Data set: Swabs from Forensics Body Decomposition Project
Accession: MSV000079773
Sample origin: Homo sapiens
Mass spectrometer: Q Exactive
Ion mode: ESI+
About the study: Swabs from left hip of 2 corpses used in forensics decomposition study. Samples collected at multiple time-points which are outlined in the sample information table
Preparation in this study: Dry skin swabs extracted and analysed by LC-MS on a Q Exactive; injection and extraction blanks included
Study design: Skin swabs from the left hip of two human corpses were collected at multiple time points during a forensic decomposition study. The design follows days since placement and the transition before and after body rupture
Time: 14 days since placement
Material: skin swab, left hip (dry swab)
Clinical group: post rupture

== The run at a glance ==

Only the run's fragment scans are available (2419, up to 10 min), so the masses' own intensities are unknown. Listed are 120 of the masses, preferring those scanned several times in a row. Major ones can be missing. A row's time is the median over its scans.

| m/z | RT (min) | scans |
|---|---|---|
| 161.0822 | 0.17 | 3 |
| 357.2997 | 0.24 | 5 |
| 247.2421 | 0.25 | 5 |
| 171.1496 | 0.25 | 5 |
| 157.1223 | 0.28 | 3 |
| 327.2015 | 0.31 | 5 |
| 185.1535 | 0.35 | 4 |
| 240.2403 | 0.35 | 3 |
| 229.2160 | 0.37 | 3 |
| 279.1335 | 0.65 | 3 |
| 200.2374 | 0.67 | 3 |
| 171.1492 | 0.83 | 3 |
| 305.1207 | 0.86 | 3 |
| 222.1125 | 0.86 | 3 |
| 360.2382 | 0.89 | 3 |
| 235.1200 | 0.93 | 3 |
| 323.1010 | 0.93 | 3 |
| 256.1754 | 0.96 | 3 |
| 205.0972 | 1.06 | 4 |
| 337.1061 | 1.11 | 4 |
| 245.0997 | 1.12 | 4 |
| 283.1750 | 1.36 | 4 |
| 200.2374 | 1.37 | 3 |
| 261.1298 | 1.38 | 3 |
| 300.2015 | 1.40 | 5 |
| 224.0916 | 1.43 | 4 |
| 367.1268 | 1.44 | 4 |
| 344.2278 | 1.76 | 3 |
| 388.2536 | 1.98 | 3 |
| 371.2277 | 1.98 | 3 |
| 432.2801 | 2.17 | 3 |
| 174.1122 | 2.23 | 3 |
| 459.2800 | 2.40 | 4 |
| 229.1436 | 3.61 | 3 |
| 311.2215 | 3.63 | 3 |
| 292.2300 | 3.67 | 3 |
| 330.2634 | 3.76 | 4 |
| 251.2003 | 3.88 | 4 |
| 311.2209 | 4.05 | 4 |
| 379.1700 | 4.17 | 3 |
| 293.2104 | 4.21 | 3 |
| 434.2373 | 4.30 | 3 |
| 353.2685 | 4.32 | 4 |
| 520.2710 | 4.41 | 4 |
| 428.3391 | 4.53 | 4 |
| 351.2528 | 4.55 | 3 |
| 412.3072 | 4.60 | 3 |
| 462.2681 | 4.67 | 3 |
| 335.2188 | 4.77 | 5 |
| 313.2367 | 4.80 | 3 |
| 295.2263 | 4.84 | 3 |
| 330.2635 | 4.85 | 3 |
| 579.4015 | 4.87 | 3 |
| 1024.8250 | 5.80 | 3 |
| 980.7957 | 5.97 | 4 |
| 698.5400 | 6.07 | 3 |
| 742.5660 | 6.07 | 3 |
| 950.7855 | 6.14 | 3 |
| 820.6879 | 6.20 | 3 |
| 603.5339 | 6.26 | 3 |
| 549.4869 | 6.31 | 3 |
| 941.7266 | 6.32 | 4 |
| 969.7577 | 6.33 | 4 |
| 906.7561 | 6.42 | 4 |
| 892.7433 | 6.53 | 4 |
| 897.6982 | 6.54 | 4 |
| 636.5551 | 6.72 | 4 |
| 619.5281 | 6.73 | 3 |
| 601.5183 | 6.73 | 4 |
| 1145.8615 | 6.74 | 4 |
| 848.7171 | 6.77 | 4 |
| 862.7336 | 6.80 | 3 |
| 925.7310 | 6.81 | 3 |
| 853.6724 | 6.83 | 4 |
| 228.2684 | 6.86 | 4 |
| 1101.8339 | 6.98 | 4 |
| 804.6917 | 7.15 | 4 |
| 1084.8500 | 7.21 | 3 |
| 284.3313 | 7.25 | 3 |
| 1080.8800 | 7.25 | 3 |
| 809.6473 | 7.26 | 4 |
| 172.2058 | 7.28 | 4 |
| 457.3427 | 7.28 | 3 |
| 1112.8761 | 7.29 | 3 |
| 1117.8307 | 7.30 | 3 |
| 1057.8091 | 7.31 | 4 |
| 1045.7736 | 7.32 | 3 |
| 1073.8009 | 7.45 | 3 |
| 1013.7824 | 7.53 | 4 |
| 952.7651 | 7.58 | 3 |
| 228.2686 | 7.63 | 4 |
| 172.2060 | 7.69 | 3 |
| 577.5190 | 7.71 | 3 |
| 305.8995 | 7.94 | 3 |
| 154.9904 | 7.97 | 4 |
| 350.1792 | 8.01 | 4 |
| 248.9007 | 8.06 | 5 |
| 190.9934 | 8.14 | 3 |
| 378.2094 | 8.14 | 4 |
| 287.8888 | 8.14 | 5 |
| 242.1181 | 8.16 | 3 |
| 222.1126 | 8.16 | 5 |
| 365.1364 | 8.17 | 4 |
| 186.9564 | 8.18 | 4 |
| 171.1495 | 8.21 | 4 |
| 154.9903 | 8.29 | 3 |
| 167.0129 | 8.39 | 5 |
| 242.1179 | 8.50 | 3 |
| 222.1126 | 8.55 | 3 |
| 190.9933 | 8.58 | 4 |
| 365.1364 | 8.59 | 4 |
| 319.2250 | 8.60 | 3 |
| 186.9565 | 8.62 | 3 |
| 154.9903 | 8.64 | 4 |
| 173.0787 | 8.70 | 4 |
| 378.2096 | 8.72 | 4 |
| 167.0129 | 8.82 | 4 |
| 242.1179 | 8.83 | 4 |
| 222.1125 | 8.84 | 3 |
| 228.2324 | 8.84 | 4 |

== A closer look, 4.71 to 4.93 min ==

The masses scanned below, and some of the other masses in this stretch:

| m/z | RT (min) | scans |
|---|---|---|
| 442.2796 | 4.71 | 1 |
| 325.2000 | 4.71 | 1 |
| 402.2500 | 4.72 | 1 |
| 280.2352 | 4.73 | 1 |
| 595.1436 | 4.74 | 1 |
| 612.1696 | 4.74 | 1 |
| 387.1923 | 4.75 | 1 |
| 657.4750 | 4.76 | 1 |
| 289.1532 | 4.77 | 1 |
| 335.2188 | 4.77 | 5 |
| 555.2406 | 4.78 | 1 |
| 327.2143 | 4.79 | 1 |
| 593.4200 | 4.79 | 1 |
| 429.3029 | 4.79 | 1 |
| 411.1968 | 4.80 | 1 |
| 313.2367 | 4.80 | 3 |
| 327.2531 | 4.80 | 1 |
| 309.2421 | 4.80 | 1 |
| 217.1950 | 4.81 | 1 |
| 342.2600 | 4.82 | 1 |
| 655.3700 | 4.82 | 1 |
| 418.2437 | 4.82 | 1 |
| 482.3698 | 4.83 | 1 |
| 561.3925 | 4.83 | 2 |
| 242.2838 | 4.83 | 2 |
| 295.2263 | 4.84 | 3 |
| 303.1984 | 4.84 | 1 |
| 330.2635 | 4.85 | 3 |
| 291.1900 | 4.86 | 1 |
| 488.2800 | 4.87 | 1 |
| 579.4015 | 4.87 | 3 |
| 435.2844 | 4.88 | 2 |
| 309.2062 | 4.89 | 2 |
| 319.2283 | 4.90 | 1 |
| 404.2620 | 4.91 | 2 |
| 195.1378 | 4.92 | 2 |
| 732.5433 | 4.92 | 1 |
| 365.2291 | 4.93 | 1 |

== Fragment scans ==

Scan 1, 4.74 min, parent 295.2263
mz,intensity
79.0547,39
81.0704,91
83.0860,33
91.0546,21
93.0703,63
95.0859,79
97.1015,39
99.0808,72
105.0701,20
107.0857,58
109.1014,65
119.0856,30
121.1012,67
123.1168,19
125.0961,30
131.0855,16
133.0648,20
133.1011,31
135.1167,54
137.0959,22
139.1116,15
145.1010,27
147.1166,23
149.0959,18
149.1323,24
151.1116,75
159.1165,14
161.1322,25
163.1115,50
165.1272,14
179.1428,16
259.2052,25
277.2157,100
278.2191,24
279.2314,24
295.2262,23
The ion is C18H31O3+. Estimated probability 1.00.
Peak formulas, by exact mass: 79.0547 = C6H7+; 81.0704 = C6H9+; 83.0860 = C6H11+; 91.0546 = C7H7+; 93.0703 = C7H9+; 95.0859 = C7H11+; 97.1015 = C7H13+; 99.0808 = C6H11O+; 105.0701 = C8H9+; 107.0857 = C8H11+; 109.1014 = C8H13+; 119.0856 = C9H11+; 123.1168 = C9H15+; 125.0961 = C8H13O+; 131.0855 = C10H11+; 133.0648 = C9H9O+; 135.1167 = C10H15+; 137.0959 = C9H13O+; 139.1116 = C9H15O+; 145.1010 = C11H13+; 147.1166 = C11H15+; 149.0959 = C10H13O+; 149.1323 = C11H17+; 151.1116 = C10H15O+; 159.1165 = C12H15+; 161.1322 = C12H17+; 163.1115 = C11H15O+; 165.1272 = C11H17O+; 179.1428 = C12H19O+; 259.2052 = C18H27O+ (2 H2O lost); 277.2157 = C18H29O2+ (H2O lost); 295.2262 = C18H31O3+ (precursor)

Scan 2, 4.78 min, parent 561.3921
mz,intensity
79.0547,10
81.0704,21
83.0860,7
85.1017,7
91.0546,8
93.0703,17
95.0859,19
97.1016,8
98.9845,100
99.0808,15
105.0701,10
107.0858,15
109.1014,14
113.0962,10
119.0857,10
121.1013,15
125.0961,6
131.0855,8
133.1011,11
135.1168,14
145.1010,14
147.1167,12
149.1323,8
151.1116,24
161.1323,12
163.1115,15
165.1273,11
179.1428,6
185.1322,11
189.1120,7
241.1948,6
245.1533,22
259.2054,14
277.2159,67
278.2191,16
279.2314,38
Small ions: 161.1323 C12H17+, 149.1323 C11H17+, 147.1167 C11H15+, 145.1010 C11H13+, 135.1168 C10H15+, 131.0855 C10H11+, 119.0857 C9H11+, 109.1014 C8H13+, 107.0858 C8H11+, 105.0701 C8H9+, 99.0808 C6H11O+, 97.1016 C7H13+, 95.0859 C7H11+, 93.0703 C7H9+, 91.0546 C7H7+, 85.1017 C6H13+, 83.0860 C6H11+, 81.0704 C6H9+, 79.0547 C6H7+. Ranked ion formulas (unconfirmed): C30H58O7P+, score 0.26. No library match.

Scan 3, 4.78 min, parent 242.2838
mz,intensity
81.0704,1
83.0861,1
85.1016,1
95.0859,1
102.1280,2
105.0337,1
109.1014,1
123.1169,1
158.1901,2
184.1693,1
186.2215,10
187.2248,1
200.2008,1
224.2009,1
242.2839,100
The ion is C16H36N+. Estimated probability 1.00.
Peak formulas, by exact mass: 83.0861 = C6H11+; 85.1016 = C6H13+; 102.1280 = C6H16N+; 158.1901 = C10H24N+ (C6H12 lost); 186.2215 = C12H28N+ (C4H8 lost); 242.2839 = C16H36N+ (precursor)

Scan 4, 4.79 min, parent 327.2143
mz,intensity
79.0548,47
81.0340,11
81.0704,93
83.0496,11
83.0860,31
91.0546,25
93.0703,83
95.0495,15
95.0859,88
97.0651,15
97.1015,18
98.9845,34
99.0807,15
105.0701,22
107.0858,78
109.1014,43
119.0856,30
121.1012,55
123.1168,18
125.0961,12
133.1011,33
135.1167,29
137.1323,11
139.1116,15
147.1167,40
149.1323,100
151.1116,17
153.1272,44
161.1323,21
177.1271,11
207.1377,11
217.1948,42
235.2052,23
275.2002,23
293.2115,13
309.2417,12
Ion formula probably C18H31O5+. This ion alone may not settle the call. Estimated probability 0.86.
Peak formulas, by exact mass: 79.0548 = C6H7+; 81.0340 = C5H5O+; 81.0704 = C6H9+; 83.0496 = C5H7O+; 83.0860 = C6H11+; 91.0546 = C7H7+; 93.0703 = C7H9+; 95.0495 = C6H7O+; 95.0859 = C7H11+; 97.0651 = C6H9O+; 97.1015 = C7H13+; 99.0807 = C6H11O+; 105.0701 = C8H9+; 107.0858 = C8H11+; 109.1014 = C8H13+; 119.0856 = C9H11+; 123.1168 = C9H15+; 125.0961 = C8H13O+; 135.1167 = C10H15+; 137.1323 = C10H17+; 139.1116 = C9H15O+; 147.1167 = C11H15+; 149.1323 = C11H17+; 151.1116 = C10H15O+; 153.1272 = C10H17O+; 161.1323 = C12H17+; 177.1271 = C12H17O+; 207.1377 = C13H19O2+; 217.1948 = C16H25+; 235.2052 = C16H27O+ (C2H4O4 lost)

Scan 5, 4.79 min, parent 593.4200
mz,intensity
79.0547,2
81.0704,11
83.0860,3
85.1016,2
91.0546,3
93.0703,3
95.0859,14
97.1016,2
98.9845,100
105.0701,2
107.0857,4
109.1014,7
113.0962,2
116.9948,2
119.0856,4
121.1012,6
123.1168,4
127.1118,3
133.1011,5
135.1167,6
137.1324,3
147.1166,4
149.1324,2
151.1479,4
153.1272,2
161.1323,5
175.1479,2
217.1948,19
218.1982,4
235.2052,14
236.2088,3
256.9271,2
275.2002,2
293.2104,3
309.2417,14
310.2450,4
Small ions: 135.1167 C10H15+, 109.1014 C8H13+, 95.0859 C7H11+, 81.0704 C6H9+. No confident formula. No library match.

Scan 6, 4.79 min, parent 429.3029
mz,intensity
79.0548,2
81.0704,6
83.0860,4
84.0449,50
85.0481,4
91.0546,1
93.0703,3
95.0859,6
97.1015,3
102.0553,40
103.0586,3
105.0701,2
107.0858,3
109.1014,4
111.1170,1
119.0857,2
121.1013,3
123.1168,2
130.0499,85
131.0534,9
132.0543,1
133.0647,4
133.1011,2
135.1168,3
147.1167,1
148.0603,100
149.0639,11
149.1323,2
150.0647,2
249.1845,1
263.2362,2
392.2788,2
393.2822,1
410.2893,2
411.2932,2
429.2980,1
Small ions: 130.0499 C5H8NO3+, 102.0553 C4H8NO2+, 95.0859 C7H11+, 84.0449 C4H6NO+, 81.0704 C6H9+. Often a marker: 84.0449 (glutamate or glutamine fragment); isomers are possible. No confident formula. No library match.

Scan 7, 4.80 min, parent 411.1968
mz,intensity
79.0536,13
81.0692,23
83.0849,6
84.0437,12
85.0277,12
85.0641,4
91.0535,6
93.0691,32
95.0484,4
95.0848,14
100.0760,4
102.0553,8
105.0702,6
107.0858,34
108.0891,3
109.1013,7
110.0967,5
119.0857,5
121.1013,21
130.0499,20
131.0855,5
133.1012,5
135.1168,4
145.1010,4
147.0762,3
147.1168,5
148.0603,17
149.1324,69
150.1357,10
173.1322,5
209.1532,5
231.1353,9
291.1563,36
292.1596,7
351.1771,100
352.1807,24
Ion C19H32NaO8+, likely [M+Na]+ of C19H32O8; structure open. Estimated probability 0.96. Likely class: Carboxylic acids and derivatives.
Peak formulas, by exact mass: 79.0536 = C6H7+; 81.0692 = C6H9+; 83.0849 = C6H11+; 85.0277 = C4H5O2+; 85.0641 = C5H9O+; 91.0535 = C7H7+; 93.0691 = C7H9+; 95.0848 = C7H11+; 105.0702 = C8H9+; 107.0858 = C8H11+; 109.1013 = C8H13+; 119.0857 = C9H11+; 131.0855 = C10H11+; 145.1010 = C11H13+; 147.1168 = C11H15+; 149.1324 = C11H17+; 173.1322 = C13H17+; 209.1532 = C13H21O2+; 231.1353 = C13H20NaO2+; 291.1563 = C15H24NaO4+; 351.1771 = C17H28NaO6+ (C2H4O2 lost)

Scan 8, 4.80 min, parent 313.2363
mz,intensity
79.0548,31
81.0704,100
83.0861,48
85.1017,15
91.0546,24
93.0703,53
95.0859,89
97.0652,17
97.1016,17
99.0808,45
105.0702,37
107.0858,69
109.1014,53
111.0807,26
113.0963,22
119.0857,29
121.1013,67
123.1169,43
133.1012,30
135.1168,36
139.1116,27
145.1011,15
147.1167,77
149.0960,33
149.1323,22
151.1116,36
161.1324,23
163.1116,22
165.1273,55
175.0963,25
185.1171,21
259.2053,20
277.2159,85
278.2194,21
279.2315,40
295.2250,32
The ion is C18H33O4+. Estimated probability 1.00.
Peak formulas, by exact mass: 79.0548 = C6H7+; 81.0704 = C6H9+; 83.0861 = C6H11+; 85.1017 = C6H13+; 91.0546 = C7H7+; 93.0703 = C7H9+; 95.0859 = C7H11+; 97.0652 = C6H9O+; 97.1016 = C7H13+; 99.0808 = C6H11O+; 105.0702 = C8H9+; 107.0858 = C8H11+; 109.1014 = C8H13+; 111.0807 = C7H11O+; 113.0963 = C7H13O+; 119.0857 = C9H11+; 123.1169 = C9H15+; 135.1168 = C10H15+; 139.1116 = C9H15O+; 145.1011 = C11H13+; 147.1167 = C11H15+; 149.0960 = C10H13O+; 149.1323 = C11H17+; 151.1116 = C10H15O+; 161.1324 = C12H17+; 163.1116 = C11H15O+; 165.1273 = C11H17O+; 175.0963 = C8H15O4+; 185.1171 = C10H17O3+; 259.2053 = C18H27O+ (3 H2O lost); 277.2159 = C18H29O2+ (2 H2O lost)

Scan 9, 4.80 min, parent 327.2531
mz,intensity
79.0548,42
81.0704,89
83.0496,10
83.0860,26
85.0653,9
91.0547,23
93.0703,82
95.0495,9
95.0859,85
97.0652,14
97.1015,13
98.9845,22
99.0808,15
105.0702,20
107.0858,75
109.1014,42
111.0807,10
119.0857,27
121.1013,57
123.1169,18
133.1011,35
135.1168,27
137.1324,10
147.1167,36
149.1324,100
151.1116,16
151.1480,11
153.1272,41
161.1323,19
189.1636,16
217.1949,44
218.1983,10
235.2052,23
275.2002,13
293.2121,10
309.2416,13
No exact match. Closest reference: MG 18:2 ([M+H]+ 355.2843), shifted by -28.0313 (-C2H4). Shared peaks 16, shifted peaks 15. Likely C19H34O4, observed as [M+H]+. The scaffold is a hypothesis.
Peak formulas, by exact mass: 79.0548 = C6H7+; 81.0704 = C6H9+; 83.0496 = C5H7O+; 83.0860 = C6H11+; 91.0547 = C7H7+; 93.0703 = C7H9+; 95.0859 = C7H11+; 97.0652 = C6H9O+; 97.1015 = C7H13+; 99.0808 = C6H11O+; 105.0702 = C8H9+; 107.0858 = C8H11+; 109.1014 = C8H13+; 111.0807 = C7H11O+; 119.0857 = C9H11+; 123.1169 = C9H15+; 135.1168 = C10H15+; 137.1324 = C10H17+; 147.1167 = C11H15+; 149.1324 = C11H17+; 151.1116 = C10H15O+; 151.1480 = C11H19+; 153.1272 = C10H17O+; 161.1323 = C12H17+; 217.1949 = C16H25+; 235.2052 = C16H27O+ (C3H8O3 lost); 309.2416 = C19H33O3+ (H2O lost)

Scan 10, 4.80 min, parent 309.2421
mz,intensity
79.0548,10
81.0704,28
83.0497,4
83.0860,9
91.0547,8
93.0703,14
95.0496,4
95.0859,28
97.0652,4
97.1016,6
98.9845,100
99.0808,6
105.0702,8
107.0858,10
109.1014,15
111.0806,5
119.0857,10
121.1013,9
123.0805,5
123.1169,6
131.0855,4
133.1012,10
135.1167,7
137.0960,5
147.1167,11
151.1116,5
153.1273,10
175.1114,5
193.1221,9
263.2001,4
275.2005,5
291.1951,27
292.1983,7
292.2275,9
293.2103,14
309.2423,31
Elutes with scan 9, and the two masses fit one molecule, C19H34O4, as [M+H]+ there and [M+H-H2O]+ here. That would make the ion C19H33O3+.

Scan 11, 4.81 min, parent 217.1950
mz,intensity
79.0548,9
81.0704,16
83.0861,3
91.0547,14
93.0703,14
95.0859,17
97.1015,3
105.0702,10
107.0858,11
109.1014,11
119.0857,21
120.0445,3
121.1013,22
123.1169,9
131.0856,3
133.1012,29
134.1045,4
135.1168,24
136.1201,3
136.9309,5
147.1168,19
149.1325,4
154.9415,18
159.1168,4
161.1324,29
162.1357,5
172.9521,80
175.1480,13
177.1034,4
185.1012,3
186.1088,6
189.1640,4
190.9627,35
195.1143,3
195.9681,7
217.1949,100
Ion formula probably C16H25+. Estimated probability 0.61.
Peak formulas, by exact mass: 79.0548 = C6H7+; 81.0704 = C6H9+; 91.0547 = C7H7+; 93.0703 = C7H9+; 95.0859 = C7H11+; 97.1015 = C7H13+; 105.0702 = C8H9+; 107.0858 = C8H11+; 109.1014 = C8H13+; 119.0857 = C9H11+ (C7H14 lost); 123.1169 = C9H15+ (C7H10 lost); 131.0856 = C10H11+ (C6H14 lost); 135.1168 = C10H15+ (C6H10 lost); 147.1168 = C11H15+ (C5H10 lost); 149.1325 = C11H17+ (C5H8 lost); 159.1168 = C12H15+ (C4H10 lost); 161.1324 = C12H17+ (C4H8 lost); 175.1480 = C13H19+ (C3H6 lost); 189.1640 = C14H21+ (C2H4 lost); 217.1949 = C16H25+ (precursor)

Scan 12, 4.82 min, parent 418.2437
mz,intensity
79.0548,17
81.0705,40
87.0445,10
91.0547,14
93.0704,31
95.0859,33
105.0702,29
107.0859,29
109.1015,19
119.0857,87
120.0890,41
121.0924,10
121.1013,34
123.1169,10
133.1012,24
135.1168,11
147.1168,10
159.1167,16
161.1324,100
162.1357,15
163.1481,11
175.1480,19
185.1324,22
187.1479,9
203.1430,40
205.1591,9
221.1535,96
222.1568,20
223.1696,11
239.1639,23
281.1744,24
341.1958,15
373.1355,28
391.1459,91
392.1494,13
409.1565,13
Ion C20H36NO8+, likely [M+NH4]+ of C20H32O8; structure open. Estimated probability 0.95.
Peak formulas, by exact mass: 79.0548 = C6H7+; 81.0705 = C6H9+; 87.0445 = C4H7O2+; 91.0547 = C7H7+; 93.0704 = C7H9+; 95.0859 = C7H11+; 105.0702 = C8H9+; 107.0859 = C8H11+; 109.1015 = C8H13+; 119.0857 = C9H11+; 123.1169 = C9H15+; 135.1168 = C10H15+; 147.1168 = C11H15+; 159.1167 = C12H15+; 161.1324 = C12H17+; 163.1481 = C12H19+; 175.1480 = C13H19+; 185.1324 = C14H17+; 187.1479 = C14H19+; 203.1430 = C14H19O+; 205.1591 = C14H21O+; 221.1535 = C14H21O2+; 223.1696 = C14H23O2+; 239.1639 = C14H23O3+; 281.1744 = C16H25O4+; 341.1958 = C18H29O6+ (C2H7NO2 lost)

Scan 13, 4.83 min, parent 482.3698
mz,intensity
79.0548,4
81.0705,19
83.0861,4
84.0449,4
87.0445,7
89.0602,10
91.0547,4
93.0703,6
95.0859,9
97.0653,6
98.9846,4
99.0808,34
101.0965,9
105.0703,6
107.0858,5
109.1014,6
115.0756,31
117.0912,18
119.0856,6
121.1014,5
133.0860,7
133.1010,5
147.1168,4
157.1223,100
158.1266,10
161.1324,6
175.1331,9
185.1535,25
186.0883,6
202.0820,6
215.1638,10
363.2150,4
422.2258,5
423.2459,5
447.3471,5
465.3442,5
Ion C24H52NO8+, likely [M+NH4]+ of C24H48O8; structure open. Estimated probability 0.91.
Peak formulas, by exact mass: 79.0548 = C6H7+; 81.0705 = C6H9+; 83.0861 = C6H11+; 87.0445 = C4H7O2+; 89.0602 = C4H9O2+; 93.0703 = C7H9+; 95.0859 = C7H11+; 97.0653 = C6H9O+; 99.0808 = C6H11O+; 101.0965 = C6H13O+; 105.0703 = C8H9+; 107.0858 = C8H11+; 109.1014 = C8H13+; 115.0756 = C6H11O2+; 117.0912 = C6H13O2+; 119.0856 = C9H11+; 157.1223 = C9H17O2+; 161.1324 = C12H17+; 175.1331 = C9H19O3+; 185.1535 = C11H21O2+; 215.1638 = C12H23O3+; 465.3442 = C24H49O8+ (NH3 lost)

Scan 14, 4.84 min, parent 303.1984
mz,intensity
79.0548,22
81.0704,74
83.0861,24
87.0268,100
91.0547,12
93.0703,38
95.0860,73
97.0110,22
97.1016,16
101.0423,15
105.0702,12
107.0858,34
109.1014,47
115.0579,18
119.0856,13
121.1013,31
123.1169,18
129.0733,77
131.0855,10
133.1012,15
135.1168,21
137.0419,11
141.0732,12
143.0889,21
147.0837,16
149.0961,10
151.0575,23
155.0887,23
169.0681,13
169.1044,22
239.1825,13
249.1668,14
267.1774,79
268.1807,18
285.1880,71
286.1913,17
Level 4: C16H31O3S+.
Peak formulas, by exact mass: 79.0548 = C6H7+; 81.0704 = C6H9+; 83.0861 = C6H11+; 87.0268 = C4H7S+; 91.0547 = C7H7+; 93.0703 = C7H9+; 95.0860 = C7H11+; 97.0110 = C5H5S+; 97.1016 = C7H13+; 101.0423 = C5H9S+; 105.0702 = C8H9+; 107.0858 = C8H11+; 109.1014 = C8H13+; 115.0579 = C6H11S+; 119.0856 = C9H11+; 123.1169 = C9H15+; 129.0733 = C7H13S+; 131.0855 = C10H11+; 135.1168 = C10H15+; 137.0419 = C8H9S+; 141.0732 = C8H13S+; 143.0889 = C8H15S+; 147.0837 = C7H15OS+; 149.0961 = C10H13O+; 151.0575 = C9H11S+; 155.0887 = C9H15S+; 169.1044 = C10H17S+; 239.1825 = C15H27S+ (CH2O2 + H2O lost); 249.1668 = C16H25S+ (3 H2O lost); 267.1774 = C16H27OS+ (2 H2O lost); 285.1880 = C16H29O2S+ (H2O lost)

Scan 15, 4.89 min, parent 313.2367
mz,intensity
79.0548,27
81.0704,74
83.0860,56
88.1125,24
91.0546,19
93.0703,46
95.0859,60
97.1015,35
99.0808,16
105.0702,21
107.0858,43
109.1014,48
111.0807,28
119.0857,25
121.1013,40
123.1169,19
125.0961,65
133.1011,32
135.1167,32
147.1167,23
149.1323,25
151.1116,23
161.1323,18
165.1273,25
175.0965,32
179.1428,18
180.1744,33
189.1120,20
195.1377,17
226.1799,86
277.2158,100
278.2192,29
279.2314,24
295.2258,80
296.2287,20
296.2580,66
Ion C18H33O4+, likely [M+H]+ of C18H32O4; structure open. Estimated probability 0.85.
Peak formulas, by exact mass: 79.0548 = C6H7+; 81.0704 = C6H9+; 83.0860 = C6H11+; 91.0546 = C7H7+; 93.0703 = C7H9+; 95.0859 = C7H11+; 97.1015 = C7H13+; 99.0808 = C6H11O+; 105.0702 = C8H9+; 107.0858 = C8H11+; 109.1014 = C8H13+; 111.0807 = C7H11O+; 119.0857 = C9H11+; 123.1169 = C9H15+; 125.0961 = C8H13O+; 135.1167 = C10H15+; 147.1167 = C11H15+; 149.1323 = C11H17+; 151.1116 = C10H15O+; 161.1323 = C12H17+; 165.1273 = C11H17O+; 175.0965 = C8H15O4+; 179.1428 = C12H19O+; 189.1120 = C9H17O4+; 195.1377 = C12H19O2+; 277.2158 = C18H29O2+ (2 H2O lost)

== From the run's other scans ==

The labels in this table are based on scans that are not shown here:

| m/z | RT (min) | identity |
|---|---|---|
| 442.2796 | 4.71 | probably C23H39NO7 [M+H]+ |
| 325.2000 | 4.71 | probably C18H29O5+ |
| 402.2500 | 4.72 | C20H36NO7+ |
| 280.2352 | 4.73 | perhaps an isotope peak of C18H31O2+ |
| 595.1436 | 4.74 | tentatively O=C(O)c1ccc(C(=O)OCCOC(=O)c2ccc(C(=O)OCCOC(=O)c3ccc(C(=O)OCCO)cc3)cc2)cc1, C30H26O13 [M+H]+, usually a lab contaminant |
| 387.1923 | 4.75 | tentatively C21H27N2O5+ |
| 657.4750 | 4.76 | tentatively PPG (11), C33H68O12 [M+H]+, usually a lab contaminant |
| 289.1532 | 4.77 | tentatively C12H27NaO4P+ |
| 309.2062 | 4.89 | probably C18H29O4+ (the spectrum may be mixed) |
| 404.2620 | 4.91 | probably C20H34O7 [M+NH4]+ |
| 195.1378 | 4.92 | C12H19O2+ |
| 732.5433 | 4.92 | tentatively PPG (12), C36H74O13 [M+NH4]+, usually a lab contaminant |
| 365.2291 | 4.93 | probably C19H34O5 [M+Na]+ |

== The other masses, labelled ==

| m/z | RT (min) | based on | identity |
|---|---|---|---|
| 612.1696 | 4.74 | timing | probably [M+NH4]+ of the molecule that gives 595.1436 (C30H26O13), usually a lab contaminant |
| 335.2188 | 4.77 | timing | probably [M+Na]+ of the molecule that gives 313.2367 (C18H32O4) |
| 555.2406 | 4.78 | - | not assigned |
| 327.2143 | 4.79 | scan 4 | tentatively C18H31O5+ |
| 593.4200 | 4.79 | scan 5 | not assigned |
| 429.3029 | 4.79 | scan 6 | not assigned |
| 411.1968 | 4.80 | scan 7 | probably C19H32O8 [M+Na]+ |
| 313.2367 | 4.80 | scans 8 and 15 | probably C18H32O4 [M+H]+ |
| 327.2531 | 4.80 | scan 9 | probably C19H34O4 [M+H]+ |
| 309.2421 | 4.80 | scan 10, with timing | probably [M+H-H2O]+ of the molecule that gives 327.2531 (C19H34O4) |
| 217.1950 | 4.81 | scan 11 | tentatively C16H25+ |
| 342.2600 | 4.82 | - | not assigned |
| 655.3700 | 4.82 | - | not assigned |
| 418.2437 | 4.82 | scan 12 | probably C20H32O8 [M+NH4]+ |
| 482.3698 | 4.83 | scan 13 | probably C24H48O8 [M+NH4]+ |
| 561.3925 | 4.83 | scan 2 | not assigned |
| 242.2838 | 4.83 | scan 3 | C16H36N+ |
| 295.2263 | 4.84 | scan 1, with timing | probably [M+H-H2O]+ of the molecule that gives 313.2367 (C18H32O4) |
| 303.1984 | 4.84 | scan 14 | C16H31O3S+ |
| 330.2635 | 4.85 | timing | probably [M+NH4]+ of the molecule that gives 313.2367 (C18H32O4) |
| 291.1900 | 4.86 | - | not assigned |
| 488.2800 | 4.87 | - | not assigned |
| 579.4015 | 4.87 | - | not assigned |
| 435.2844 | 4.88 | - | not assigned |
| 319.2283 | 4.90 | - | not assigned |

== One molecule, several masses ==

- At 4.74 min, 2 masses probably come from one molecule, tentatively O=C(O)c1ccc(C(=O)OCCOC(=O)c2ccc(C(=O)OCCOC(=O)c3ccc(C(=O)OCCO)cc3)cc2)cc1 (C30H26O13), usually a lab contaminant: 595.1436 [M+H]+ and 612.1696 [M+NH4]+.
- At 4.80 min, 4 masses probably come from one molecule, C18H32O4: 313.2367 [M+H]+, 335.2188 [M+Na]+, 330.2635 [M+NH4]+ and 295.2263 [M+H-H2O]+.
- At 4.80 min, 2 masses probably come from one molecule, C19H34O4: 327.2531 [M+H]+ and 309.2421 [M+H-H2O]+.